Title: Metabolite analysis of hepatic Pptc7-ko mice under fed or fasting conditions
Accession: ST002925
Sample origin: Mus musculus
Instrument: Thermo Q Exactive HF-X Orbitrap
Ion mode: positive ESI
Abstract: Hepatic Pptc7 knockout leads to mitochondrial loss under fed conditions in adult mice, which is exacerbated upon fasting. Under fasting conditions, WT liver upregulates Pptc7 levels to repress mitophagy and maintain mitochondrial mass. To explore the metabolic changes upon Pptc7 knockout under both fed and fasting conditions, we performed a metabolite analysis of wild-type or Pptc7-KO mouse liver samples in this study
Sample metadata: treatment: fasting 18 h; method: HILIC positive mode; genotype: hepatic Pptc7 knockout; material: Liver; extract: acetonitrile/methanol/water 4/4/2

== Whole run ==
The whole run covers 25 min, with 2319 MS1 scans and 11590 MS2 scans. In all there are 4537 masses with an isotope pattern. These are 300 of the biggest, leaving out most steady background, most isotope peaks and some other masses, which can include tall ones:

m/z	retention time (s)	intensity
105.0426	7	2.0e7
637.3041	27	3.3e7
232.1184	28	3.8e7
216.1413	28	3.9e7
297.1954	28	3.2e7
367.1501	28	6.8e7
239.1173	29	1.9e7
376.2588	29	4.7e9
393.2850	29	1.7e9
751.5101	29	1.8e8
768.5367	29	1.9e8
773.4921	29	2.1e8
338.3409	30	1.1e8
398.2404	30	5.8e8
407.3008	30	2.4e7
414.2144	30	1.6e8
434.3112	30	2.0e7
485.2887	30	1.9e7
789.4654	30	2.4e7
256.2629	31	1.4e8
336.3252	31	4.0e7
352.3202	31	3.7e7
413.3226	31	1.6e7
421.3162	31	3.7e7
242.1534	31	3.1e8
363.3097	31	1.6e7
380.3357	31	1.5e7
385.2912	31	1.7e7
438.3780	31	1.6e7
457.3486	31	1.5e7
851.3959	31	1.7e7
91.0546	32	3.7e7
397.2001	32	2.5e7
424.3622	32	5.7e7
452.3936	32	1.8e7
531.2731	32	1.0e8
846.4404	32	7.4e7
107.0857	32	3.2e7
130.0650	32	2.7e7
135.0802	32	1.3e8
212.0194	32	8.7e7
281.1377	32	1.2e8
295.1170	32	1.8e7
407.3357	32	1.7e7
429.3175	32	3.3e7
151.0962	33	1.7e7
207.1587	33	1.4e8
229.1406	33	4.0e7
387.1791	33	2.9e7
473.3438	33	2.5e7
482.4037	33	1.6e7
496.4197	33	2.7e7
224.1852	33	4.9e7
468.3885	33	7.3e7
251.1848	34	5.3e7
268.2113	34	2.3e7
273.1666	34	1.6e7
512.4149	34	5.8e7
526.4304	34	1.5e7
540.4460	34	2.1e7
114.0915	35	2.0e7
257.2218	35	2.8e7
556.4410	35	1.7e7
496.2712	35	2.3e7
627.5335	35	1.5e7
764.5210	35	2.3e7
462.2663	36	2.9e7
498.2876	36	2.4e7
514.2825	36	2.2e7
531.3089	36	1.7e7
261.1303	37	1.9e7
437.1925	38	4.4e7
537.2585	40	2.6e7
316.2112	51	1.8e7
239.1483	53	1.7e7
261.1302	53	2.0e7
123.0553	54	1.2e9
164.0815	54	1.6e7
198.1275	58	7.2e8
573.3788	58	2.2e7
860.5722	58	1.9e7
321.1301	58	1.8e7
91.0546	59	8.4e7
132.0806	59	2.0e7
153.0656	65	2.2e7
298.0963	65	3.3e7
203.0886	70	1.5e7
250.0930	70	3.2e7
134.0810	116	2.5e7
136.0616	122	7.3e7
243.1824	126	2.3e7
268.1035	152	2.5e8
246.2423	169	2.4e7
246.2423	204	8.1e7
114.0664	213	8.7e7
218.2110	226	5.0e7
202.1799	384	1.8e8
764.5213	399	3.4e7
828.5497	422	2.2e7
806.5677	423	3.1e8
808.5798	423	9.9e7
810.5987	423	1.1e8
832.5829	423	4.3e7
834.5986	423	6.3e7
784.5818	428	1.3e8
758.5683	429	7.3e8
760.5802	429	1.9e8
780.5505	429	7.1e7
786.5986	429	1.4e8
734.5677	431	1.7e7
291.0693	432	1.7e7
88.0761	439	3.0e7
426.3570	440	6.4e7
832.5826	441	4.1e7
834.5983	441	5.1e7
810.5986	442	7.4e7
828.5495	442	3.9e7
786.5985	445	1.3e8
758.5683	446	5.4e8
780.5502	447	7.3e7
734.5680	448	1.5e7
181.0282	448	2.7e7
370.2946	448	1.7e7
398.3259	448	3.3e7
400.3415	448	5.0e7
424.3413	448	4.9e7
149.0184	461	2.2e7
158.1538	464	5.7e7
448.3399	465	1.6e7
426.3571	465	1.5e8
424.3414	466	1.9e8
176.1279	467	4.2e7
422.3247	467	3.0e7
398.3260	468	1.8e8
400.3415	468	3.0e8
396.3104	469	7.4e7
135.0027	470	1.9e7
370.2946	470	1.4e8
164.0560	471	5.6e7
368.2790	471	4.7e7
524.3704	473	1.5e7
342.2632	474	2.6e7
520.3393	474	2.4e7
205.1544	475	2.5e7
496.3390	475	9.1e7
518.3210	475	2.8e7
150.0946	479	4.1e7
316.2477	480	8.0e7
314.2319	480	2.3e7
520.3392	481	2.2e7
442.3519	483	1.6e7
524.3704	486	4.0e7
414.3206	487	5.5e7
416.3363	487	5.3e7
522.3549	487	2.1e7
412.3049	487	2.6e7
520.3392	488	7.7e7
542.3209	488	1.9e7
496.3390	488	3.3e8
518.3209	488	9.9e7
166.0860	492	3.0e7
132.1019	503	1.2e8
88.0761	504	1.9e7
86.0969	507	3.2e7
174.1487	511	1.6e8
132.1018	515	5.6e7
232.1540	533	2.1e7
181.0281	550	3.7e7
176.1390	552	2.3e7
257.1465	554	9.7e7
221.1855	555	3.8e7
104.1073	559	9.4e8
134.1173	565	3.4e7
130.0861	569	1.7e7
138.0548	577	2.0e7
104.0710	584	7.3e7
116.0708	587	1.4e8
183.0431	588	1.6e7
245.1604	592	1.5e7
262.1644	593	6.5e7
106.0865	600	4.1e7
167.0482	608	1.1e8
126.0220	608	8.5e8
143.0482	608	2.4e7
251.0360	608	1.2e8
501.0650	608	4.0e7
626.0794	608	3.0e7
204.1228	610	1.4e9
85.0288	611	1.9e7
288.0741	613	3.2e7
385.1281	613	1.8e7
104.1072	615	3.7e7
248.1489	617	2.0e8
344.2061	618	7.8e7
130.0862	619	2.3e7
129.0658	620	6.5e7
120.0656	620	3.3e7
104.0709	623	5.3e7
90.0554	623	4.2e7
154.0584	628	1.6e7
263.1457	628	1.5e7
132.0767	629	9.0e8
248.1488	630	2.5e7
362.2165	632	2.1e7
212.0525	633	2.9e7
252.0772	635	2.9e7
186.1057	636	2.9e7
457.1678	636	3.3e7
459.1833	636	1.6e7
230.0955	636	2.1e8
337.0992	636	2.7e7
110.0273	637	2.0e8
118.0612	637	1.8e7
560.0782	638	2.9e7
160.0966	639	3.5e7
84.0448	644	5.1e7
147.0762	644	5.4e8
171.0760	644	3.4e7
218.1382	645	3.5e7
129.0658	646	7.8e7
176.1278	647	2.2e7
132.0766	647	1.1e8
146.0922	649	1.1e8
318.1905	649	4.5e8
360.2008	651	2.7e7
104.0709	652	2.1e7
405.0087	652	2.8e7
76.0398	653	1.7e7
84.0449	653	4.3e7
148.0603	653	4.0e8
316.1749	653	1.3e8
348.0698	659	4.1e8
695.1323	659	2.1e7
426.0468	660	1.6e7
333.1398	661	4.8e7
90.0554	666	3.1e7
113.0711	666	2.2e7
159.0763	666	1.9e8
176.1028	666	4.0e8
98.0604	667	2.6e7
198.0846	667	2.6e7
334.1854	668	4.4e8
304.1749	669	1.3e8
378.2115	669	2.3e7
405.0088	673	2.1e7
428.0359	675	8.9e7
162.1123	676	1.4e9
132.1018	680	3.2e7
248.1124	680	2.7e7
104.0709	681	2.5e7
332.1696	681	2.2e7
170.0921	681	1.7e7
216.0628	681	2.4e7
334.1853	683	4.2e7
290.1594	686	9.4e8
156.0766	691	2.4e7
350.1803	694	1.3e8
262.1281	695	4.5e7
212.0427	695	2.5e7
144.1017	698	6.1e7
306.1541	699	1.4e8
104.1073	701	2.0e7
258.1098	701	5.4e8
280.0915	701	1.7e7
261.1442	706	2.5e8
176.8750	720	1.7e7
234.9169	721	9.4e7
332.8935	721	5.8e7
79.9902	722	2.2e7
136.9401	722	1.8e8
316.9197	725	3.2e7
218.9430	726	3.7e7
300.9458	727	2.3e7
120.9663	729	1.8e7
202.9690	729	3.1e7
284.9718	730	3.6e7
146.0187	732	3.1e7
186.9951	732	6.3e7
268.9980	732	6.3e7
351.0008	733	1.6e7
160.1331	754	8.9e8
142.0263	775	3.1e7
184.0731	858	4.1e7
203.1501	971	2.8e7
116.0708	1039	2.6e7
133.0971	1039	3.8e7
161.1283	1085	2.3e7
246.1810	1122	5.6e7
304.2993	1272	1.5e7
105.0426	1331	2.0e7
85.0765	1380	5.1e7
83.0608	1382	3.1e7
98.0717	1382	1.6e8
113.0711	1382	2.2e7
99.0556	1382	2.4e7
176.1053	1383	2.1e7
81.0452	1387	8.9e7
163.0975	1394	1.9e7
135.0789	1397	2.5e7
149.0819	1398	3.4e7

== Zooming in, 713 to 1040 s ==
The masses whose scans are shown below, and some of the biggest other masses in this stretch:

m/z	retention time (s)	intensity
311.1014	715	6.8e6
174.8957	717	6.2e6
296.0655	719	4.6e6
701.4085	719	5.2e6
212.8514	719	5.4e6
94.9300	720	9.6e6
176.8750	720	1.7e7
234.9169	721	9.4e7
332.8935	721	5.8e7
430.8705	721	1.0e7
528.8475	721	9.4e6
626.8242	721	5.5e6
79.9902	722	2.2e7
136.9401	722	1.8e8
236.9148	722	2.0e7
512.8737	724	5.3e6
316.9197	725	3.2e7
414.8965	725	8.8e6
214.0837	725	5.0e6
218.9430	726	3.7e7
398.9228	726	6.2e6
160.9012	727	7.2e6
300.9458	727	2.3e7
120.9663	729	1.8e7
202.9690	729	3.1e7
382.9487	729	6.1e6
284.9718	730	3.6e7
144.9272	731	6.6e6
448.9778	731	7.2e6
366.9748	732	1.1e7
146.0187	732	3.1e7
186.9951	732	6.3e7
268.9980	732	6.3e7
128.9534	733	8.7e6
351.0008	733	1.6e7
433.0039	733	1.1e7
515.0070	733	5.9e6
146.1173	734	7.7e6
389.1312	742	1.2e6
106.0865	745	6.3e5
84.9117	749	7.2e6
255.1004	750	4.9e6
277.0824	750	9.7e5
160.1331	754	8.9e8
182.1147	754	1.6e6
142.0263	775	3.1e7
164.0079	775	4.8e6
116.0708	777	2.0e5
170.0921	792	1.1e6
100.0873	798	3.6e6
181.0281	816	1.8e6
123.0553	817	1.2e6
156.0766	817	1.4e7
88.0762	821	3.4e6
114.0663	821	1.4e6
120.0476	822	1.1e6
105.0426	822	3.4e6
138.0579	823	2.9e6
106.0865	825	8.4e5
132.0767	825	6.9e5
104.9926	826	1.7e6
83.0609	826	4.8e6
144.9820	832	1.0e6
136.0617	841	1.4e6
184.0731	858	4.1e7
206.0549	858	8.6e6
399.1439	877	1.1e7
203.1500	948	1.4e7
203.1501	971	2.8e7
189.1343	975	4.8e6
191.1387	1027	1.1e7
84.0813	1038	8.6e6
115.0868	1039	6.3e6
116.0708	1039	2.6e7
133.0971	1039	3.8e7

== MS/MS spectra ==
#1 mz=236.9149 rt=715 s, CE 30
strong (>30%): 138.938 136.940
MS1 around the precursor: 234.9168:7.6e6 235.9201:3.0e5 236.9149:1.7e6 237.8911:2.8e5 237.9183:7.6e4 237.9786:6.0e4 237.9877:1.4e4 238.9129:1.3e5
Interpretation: Reads as inorganic or metal-containing ion. This scan alone may not settle the call. (p = 0.78)

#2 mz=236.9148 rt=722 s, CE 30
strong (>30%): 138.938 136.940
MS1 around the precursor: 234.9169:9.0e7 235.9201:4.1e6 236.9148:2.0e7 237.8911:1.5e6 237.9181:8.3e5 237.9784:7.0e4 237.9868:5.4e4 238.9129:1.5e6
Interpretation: Reads as inorganic or metal-containing ion. (p = 0.80)

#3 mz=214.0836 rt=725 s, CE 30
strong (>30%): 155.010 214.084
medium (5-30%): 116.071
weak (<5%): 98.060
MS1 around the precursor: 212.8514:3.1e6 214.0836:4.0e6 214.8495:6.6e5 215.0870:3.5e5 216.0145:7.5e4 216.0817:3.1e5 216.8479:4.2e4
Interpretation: Composition C8H17KNO3+; not identified further. This ion alone may not settle the call. (p = 0.97).
Peak assignments: 214.084 C8H17KNO3+ (precursor); 155.010 C5H8KO3+ loss of C3H9N; 116.071 C5H10NO2+ loss of C3H7KO; 98.060 C5H8NO+

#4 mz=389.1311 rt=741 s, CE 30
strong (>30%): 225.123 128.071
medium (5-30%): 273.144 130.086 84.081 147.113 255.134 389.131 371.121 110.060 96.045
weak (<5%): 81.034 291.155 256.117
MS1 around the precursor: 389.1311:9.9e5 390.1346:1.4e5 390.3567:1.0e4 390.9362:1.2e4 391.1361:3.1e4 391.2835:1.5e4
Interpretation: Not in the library, but it fragments like fructosyl-lysine (NC(CCCCNCC(=O)C(O)C(O)C(O)CO)C(=O)O) offset by +79.9663 = +HO3P. (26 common, 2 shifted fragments) So [M+H]+ of C12H25N2O10P. Treat the relationship as a lead only.
Peak assignments: 389.131 C12H26N2O10P+ (precursor); 371.121 C12H24N2O9P+ loss of H2O; 291.155 C12H23N2O6+ loss of H3PO4; 225.123 C11H17N2O3+; 147.113 C6H15N2O2+; 130.086 C6H12NO2+; 128.071 C6H10NO2+; 110.060 C6H8NO+; 96.045 C5H6NO+; 84.081 C5H10N+; 81.034 C5H5O+

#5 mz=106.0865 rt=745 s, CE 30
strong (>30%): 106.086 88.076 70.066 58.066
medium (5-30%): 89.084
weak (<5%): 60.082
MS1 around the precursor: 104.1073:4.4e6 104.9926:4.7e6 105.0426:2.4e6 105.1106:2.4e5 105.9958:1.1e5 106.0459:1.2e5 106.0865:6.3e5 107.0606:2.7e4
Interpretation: Tentatively Diethanolamine, OCCNCCO (C4H11NO2, [M+H]+). (p = 0.70).
Candidates for C4H11NO2 [M+H]+, with the chance of each: Diethanolamine, OCCNCCO, p=0.70; not listed, p=0.30
Peak assignments: 106.086 C4H12NO2+ (precursor); 88.076 C4H10NO+ loss of H2O; 70.066 C4H8N+ loss of 2 H2O; 60.082 C3H10N+ loss of CH2O2; 58.066 C3H8N+ loss of CH4O2

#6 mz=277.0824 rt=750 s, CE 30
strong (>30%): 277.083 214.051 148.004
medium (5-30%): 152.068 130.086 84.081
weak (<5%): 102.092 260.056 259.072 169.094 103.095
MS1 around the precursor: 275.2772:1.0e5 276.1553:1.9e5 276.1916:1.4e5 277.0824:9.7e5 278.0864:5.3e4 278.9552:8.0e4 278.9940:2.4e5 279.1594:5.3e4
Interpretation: Likely formula C8H18N2O5S ([M+Na]+, ion C8H18N2NaO5S+). This ion alone may not settle the call. (p = 0.92).
Peak assignments: 277.083 C8H18N2NaO5S+ (precursor); 214.051 C7H13NNaO3S+ loss of CH5NO2; 152.068 C6H11NNaO2+ loss of C2H7NO3S; 130.086 C6H12NO2+ loss of C2H6NNaO3S; 102.092 C5H12NO+ loss of C3H6NNaO4S; 84.081 C5H10N+ loss of C3H8NNaO5S

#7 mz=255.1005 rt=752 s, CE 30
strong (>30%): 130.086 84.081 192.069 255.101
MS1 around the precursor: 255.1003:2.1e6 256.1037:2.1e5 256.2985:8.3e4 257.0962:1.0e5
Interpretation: Elutes with scan 6, and together they fit one molecule, C8H18N2O5S, as [M+Na]+ there and [M+H]+ here. That would make the ion C8H19N2O5S+.
Candidates for C8H18N2O5S [M+H]+, with the chance of each: NC(CCCCNCCS(=O)(=O)O)C(=O)O (in silico), p=0.23; not listed, p=0.77
Peak assignments: 255.101 C8H19N2O5S+ (precursor); 192.069 C7H14NO3S+ loss of CH5NO2; 130.086 C6H12NO2+ loss of C2H7NO3S; 84.081 C5H10N+ loss of C3H9NO5S

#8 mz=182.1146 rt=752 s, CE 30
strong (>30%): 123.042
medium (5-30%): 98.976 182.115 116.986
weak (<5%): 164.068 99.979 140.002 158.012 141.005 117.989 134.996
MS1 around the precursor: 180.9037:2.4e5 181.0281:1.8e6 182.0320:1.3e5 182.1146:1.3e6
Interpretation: Composition C8H17NNaO2+; not identified further. This ion alone may not settle the call. (p = 0.93).
Peak assignments: 182.115 C8H17NNaO2+ (precursor); 123.042 C5H8NaO2+ loss of C3H9N

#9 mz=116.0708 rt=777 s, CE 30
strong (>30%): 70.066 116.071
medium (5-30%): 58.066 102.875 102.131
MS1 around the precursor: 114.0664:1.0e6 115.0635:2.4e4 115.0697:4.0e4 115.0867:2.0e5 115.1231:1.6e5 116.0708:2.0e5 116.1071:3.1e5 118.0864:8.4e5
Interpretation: Likely formula C5H9NO2 ([M+H]+, ion C5H10NO2+). (p = 0.72) The spectrum may be mixed.
Candidates for C5H9NO2 [M+H]+, with the chance of each: Proline, O=C(O)C1CCCN1, p=0.32; Allylglycine, C=CCC(N)C(=O)O, p=0.04; not listed, p=0.64
Peak assignments: 116.071 C5H10NO2+ (precursor); 70.066 C4H8N+ loss of CH2O2; 58.066 C3H8N+ loss of C2H2O2

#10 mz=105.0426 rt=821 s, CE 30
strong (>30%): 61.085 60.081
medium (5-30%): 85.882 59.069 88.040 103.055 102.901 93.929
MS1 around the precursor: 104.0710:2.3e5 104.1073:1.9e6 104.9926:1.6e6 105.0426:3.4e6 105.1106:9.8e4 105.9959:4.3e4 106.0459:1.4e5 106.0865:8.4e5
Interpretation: Low-mass fragments fit 88.040 C3H6NO2+.

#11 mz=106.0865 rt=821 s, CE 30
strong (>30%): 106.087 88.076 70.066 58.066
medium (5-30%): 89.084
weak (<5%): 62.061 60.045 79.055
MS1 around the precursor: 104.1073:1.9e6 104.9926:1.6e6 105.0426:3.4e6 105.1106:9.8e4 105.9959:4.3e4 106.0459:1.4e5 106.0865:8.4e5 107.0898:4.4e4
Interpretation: Tentatively Diethanolamine, OCCNCCO (C4H11NO2, [M+H]+). (p = 0.62).
Candidates for C4H11NO2 [M+H]+, with the chance of each: Diethanolamine, OCCNCCO, p=0.62; not listed, p=0.38
Peak assignments: 106.087 C4H12NO2+ (precursor); 88.076 C4H10NO+ loss of H2O; 70.066 C4H8N+ loss of 2 H2O; 62.061 C2H8NO+ loss of C2H4O; 58.066 C3H8N+ loss of CH4O2

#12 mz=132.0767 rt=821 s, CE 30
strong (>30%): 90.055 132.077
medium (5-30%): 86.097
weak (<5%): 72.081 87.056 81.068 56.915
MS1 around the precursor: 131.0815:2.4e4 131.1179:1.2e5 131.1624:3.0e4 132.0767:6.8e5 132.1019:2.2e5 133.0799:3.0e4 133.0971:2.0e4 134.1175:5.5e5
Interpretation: Likely Creatine, CN(CC(=O)O)C(=N)N (C4H9N3O2, [M+H]+). (p = 0.87).
Candidates for C4H9N3O2 [M+H]+, with the chance of each: Creatine, CN(CC(=O)O)C(=N)N, p=0.87; not listed, p=0.13
Peak assignments: 132.077 C4H10N3O2+ (precursor); 90.055 C3H8NO2+ loss of CH2N2

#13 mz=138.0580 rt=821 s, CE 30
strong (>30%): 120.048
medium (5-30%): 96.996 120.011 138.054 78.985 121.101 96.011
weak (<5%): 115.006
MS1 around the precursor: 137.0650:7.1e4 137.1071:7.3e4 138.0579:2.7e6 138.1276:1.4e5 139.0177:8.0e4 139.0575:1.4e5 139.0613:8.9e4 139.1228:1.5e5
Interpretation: Candidate ion formulas, none certain: C4H12NO2S+, score 0.80. If right, neutral C4H11NO2S, [M+H]+. Assuming C4H12NO2S+: assigned ions: 120.048 C4H10NOS+, 96.011 CH6NO2S+, 78.985 CH3O2S+. Mass differences fit H2O to 120.048.

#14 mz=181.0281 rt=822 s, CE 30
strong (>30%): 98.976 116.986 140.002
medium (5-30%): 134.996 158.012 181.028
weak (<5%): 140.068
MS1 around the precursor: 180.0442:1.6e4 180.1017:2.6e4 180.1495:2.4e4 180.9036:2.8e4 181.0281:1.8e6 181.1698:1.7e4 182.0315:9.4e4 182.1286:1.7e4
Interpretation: Probably not a sample metabolite as such: calcium adduct ion, CaC6H9N2O2+. (p = 0.89)

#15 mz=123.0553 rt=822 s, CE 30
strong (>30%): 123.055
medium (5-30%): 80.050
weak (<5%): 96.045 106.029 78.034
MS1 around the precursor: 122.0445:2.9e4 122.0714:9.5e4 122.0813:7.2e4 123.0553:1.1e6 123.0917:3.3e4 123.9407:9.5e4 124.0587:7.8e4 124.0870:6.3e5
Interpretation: Tentatively Nicotinamide, NC(=O)c1cccnc1 (C6H6N2O, [M+H]+). (p = 0.65).
Candidates for C6H6N2O [M+H]+, with the chance of each: Nicotinamide, NC(=O)c1cccnc1, p=0.65; not listed, p=0.35
Peak assignments: 123.055 C6H7N2O+ (precursor); 106.029 C6H4NO+ loss of NH3; 96.045 C5H6NO+ loss of HCN; 80.050 C5H6N+ loss of HNCO; 78.034 C5H4N+ loss of CH3NO

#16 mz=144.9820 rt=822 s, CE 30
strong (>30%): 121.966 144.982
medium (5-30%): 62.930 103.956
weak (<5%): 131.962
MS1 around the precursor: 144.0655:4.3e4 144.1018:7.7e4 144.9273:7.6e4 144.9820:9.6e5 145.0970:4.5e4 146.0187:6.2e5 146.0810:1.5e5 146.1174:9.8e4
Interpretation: Reads as inorganic or metal-containing ion. (p = 0.80)

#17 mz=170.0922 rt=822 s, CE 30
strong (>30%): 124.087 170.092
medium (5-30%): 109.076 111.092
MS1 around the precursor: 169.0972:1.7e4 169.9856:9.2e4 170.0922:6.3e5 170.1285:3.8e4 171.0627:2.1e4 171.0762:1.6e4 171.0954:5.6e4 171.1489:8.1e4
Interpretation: [M+H]+ of C7H11N3O2; probably 1-Methyl-L-histidine, Cn1cnc(CC(N)C(=O)O)c1 or a near isomer. (p = 0.75).
Candidates for C7H11N3O2 [M+H]+, with the chance of each: 1-Methyl-L-histidine, Cn1cnc(CC(N)C(=O)O)c1, p=0.39; 3-methylhistidine, Cn1cncc1CC(N)C(=O)O, p=0.04; not listed, p=0.57
Peak assignments: 170.092 C7H12N3O2+ (precursor); 124.087 C6H10N3+ loss of CH2O2; 111.092 C6H11N2+ loss of CHNO2; 109.076 C6H9N2+ loss of CH3NO2

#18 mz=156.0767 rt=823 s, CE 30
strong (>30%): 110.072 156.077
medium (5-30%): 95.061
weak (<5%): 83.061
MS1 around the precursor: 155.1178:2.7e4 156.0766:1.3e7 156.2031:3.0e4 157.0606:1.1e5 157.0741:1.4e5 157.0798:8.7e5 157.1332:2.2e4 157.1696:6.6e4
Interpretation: Likely histidine, NC(Cc1c[nH]cn1)C(=O)O (C6H9N3O2, [M+H]+). (p = 0.73).
Candidates for C6H9N3O2 [M+H]+, with the chance of each: histidine, NC(Cc1c[nH]cn1)C(=O)O, p=0.73; not listed, p=0.27
Peak assignments: 156.077 C6H10N3O2+ (precursor); 110.072 C5H8N3+ histidine immonium; 95.061 C5H7N2+ loss of CH3NO2

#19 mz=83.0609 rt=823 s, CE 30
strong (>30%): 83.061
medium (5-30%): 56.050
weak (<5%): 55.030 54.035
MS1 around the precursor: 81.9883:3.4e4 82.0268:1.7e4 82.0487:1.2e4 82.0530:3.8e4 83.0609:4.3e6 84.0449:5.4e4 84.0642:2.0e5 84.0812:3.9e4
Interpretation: Ion formula probably C4H7N2+. (p = 0.83). Likely class: Azoles.
Candidates for C4H6N2 [M+H]+, with the chance of each: Fomepizole, Cc1cn[nH]c1, p=0.32; 4-methylimidazole, Cc1cnc[nH]1, p=0.12; 1-Methylimidazole, Cn1ccnc1, p=0.04; 2-Methylimidazole, Cc1ncc[nH]1, p=0.04; not listed, p=0.48
Peak assignments: 83.061 C4H7N2+ (precursor); 56.050 C3H6N+ loss of HCN; 55.030 C2H3N2+ loss of C2H4; 54.035 C3H4N+ loss of CH3N

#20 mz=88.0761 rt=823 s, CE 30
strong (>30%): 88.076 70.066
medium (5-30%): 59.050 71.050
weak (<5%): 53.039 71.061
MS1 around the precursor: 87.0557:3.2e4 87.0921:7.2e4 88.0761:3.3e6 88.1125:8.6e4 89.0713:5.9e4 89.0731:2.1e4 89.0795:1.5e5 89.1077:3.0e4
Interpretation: Likely formula C4H9NO ([M+H]+, ion C4H10NO+). (p = 0.87).
Candidates for C4H9NO [M+H]+, with the chance of each: 3-aminobut-3-en-2-ol, C=C(N)C(C)O, p=0.12; 1-aminobut-3-en-1-ol, C=CCC(N)O, p=0.04; 2-methylazetidin-2-ol, CC1(O)CCN1, p=0.04; not listed, p=0.80
Peak assignments: 88.076 C4H10NO+ (precursor); 71.050 C4H7O+ loss of NH3; 70.066 C4H8N+ loss of H2O; 59.050 C3H7O+ loss of CH3N; 53.039 C4H5+ loss of H2O + NH3

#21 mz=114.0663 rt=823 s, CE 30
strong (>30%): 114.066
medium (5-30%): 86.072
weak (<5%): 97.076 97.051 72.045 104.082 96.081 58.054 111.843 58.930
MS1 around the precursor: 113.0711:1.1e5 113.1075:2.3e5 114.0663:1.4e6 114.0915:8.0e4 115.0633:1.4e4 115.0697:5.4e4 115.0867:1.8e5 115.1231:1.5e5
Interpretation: Tentatively Creatinine, CN1CC(=O)NC1=N or a related isomer (C4H7N3O, [M+H]+). (p = 0.52). Likely class: Carboxylic acids and derivatives.
Candidates, with the chance of each: Creatinine, CN1CC(=O)NC1=N as [M+H]+, p=0.37; Creatine, CN(CC(=O)O)C(=N)N as [M+H-H2O]+, p=0.07; not listed, p=0.56
Peak assignments: 114.066 C4H8N3O+ (precursor); 86.072 C3H8N3+ loss of CO; 72.045 C3H6NO+ loss of CH2N2

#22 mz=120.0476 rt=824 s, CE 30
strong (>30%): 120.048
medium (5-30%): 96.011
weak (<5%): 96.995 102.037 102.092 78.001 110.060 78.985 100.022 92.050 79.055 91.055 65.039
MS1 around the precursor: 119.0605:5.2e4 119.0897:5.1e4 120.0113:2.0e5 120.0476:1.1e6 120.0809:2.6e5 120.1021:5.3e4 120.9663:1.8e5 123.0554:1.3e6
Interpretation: Mass differences fit H2O to 102.037.

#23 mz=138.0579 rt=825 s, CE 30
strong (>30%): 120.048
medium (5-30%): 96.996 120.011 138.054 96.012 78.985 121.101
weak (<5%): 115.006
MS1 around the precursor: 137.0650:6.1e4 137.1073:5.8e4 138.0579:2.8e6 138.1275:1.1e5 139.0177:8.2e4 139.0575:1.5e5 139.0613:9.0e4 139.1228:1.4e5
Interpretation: Candidate ion formulas, none certain: C4H12NO2S+, score 0.81. If right, neutral C4H11NO2S, [M+H]+. Assuming C4H12NO2S+: fragment formulas: 120.048 C4H10NOS+, 96.012 CH6NO2S+, 78.985 CH3O2S+. Mass differences fit H2O to 120.048.

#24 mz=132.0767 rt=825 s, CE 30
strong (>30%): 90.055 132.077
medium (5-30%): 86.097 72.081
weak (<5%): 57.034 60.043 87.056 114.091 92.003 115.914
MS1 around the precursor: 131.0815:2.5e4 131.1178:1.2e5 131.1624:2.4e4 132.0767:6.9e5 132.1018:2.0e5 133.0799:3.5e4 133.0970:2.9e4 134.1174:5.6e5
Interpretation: Tentatively Creatine, CN(CC(=O)O)C(=N)N or a related isomer (C4H9N3O2, [M+H]+). (p = 0.51). Likely class: Carboxylic acids and derivatives.
Candidates for C4H9N3O2 [M+H]+, with the chance of each: Creatine, CN(CC(=O)O)C(=N)N, p=0.43; not listed, p=0.57
Peak assignments: 132.077 C4H10N3O2+ (precursor); 90.055 C3H8NO2+ loss of CH2N2

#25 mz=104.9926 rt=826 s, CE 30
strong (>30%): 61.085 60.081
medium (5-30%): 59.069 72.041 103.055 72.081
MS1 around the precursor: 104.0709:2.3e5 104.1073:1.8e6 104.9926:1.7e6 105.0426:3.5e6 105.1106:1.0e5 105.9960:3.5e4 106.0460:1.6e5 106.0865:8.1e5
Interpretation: No confident match or formula. The spectrum may be mixed.

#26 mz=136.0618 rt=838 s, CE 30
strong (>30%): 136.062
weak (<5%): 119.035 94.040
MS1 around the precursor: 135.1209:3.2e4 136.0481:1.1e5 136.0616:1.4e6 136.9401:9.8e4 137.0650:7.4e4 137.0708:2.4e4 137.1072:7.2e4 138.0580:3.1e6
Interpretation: Composition C5H6N5+; not identified further. (p = 1.00).
Peak assignments: 136.062 C5H6N5+ (precursor); 119.035 C5H3N4+ loss of NH3; 94.040 C4H4N3+ loss of CH2N2

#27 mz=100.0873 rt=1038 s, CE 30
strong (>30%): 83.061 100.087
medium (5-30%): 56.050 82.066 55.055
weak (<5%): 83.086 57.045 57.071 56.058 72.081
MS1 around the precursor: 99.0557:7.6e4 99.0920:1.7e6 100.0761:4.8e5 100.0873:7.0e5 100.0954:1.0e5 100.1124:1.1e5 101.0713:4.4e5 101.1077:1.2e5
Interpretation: Mass differences fit NH3 to 83.061. Low-mass fragments fit 83.061 C4H7N2+. The spectrum may be mixed.

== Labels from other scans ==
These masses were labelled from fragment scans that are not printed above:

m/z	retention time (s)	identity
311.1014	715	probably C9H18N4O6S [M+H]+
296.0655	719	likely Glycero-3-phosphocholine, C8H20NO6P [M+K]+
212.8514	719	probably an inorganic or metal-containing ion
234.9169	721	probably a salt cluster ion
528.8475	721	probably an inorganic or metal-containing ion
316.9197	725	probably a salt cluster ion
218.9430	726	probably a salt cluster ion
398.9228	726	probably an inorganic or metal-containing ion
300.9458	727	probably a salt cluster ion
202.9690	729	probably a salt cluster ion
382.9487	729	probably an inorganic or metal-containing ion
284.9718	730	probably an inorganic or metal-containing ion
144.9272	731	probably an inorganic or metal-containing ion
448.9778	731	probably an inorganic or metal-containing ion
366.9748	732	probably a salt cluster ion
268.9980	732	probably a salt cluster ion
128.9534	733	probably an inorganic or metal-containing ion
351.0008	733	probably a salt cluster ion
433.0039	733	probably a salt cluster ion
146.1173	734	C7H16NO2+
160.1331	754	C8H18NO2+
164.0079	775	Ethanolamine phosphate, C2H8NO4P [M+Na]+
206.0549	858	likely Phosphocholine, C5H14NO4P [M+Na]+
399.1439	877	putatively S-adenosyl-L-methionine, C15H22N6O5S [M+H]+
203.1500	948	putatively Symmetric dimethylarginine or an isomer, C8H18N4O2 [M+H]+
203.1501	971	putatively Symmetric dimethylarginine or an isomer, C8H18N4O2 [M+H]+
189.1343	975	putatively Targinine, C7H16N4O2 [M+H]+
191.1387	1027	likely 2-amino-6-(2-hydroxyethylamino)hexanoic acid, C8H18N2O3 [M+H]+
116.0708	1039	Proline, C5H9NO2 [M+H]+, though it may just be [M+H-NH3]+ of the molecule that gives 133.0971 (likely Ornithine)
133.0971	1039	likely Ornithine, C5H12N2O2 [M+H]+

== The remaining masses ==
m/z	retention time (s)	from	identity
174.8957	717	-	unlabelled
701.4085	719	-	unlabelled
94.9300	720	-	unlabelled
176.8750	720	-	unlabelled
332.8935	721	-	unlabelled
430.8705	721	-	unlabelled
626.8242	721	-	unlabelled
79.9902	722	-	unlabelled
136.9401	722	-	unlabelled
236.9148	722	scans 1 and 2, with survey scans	probably an isotope peak of 234.9169
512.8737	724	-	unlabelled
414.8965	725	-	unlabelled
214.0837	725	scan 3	probably C8H17KNO3+
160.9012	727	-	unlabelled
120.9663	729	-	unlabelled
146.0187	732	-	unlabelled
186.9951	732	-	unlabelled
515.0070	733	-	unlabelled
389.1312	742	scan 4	probably C12H25N2O10P [M+H]+
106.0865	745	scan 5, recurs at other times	tentatively Diethanolamine, C4H11NO2 [M+H]+, usually a lab contaminant (perhaps background, or a peak's tail)
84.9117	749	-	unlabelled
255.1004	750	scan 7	probably C8H18N2O5S [M+H]+
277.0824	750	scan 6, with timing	probably [M+Na]+ of the molecule that gives 255.1004 (C8H18N2O5S)
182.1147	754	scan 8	probably C8H17NNaO2+
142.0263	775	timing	probably [M+H]+ of the molecule that gives 164.0079 (Ethanolamine phosphate)
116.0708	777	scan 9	probably C5H9NO2 [M+H]+ (the spectrum may be mixed)
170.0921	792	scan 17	likely 1-Methyl-L-histidine or an isomer, C7H11N3O2 [M+H]+
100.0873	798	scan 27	unlabelled
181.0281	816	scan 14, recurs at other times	probably a calcium adduct ion (perhaps background, or a peak's tail)
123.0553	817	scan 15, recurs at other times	tentatively Nicotinamide, C6H6N2O [M+H]+ (perhaps background, or a peak's tail)
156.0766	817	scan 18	likely histidine, C6H9N3O2 [M+H]+
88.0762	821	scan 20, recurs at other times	probably C4H9NO [M+H]+ (perhaps background, or a peak's tail)
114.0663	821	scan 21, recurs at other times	tentatively Creatinine or an isomer, C4H7N3O [M+H]+ (perhaps background, or a peak's tail)
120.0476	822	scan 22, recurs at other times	unlabelled (perhaps background, or a peak's tail)
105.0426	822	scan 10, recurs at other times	unlabelled (perhaps background, or a peak's tail)
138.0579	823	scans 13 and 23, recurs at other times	unlabelled (perhaps background, or a peak's tail)
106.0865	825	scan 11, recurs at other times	tentatively Diethanolamine, C4H11NO2 [M+H]+, usually a lab contaminant (perhaps background, or a peak's tail)
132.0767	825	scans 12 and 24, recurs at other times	likely Creatine, C4H9N3O2 [M+H]+ (perhaps background, or a peak's tail)
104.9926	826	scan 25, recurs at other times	unlabelled (perhaps background, or a peak's tail)
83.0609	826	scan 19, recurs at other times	tentatively C4H7N2+ (perhaps background, or a peak's tail)
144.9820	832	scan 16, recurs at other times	probably an inorganic or metal-containing ion (perhaps background, or a peak's tail)
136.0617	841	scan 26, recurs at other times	C5H6N5+ (perhaps background, or a peak's tail)
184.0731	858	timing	probably [M+H]+ of the molecule that gives 206.0549 (likely Phosphocholine)
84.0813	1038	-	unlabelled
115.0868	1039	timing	probably [M+H-H2O]+ of the molecule that gives 133.0971 (likely Ornithine)

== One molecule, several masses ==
- At 750 s, 2 masses probably come from one molecule, C8H18N2O5S: 255.1004 [M+H]+ and 277.0824 [M+Na]+.
- At 775 s, 2 masses probably come from one molecule, Ethanolamine phosphate (C2H8NO4P): 164.0079 [M+Na]+ and 142.0263 [M+H]+.
- At 858 s, 2 masses probably come from one molecule, likely Phosphocholine (C5H14NO4P): 206.0549 [M+Na]+ and 184.0731 [M+H]+.
- At 1039 s, 2 masses probably come from one molecule, likely Ornithine (C5H12N2O2): 133.0971 [M+H]+ and 115.0868 [M+H-H2O]+.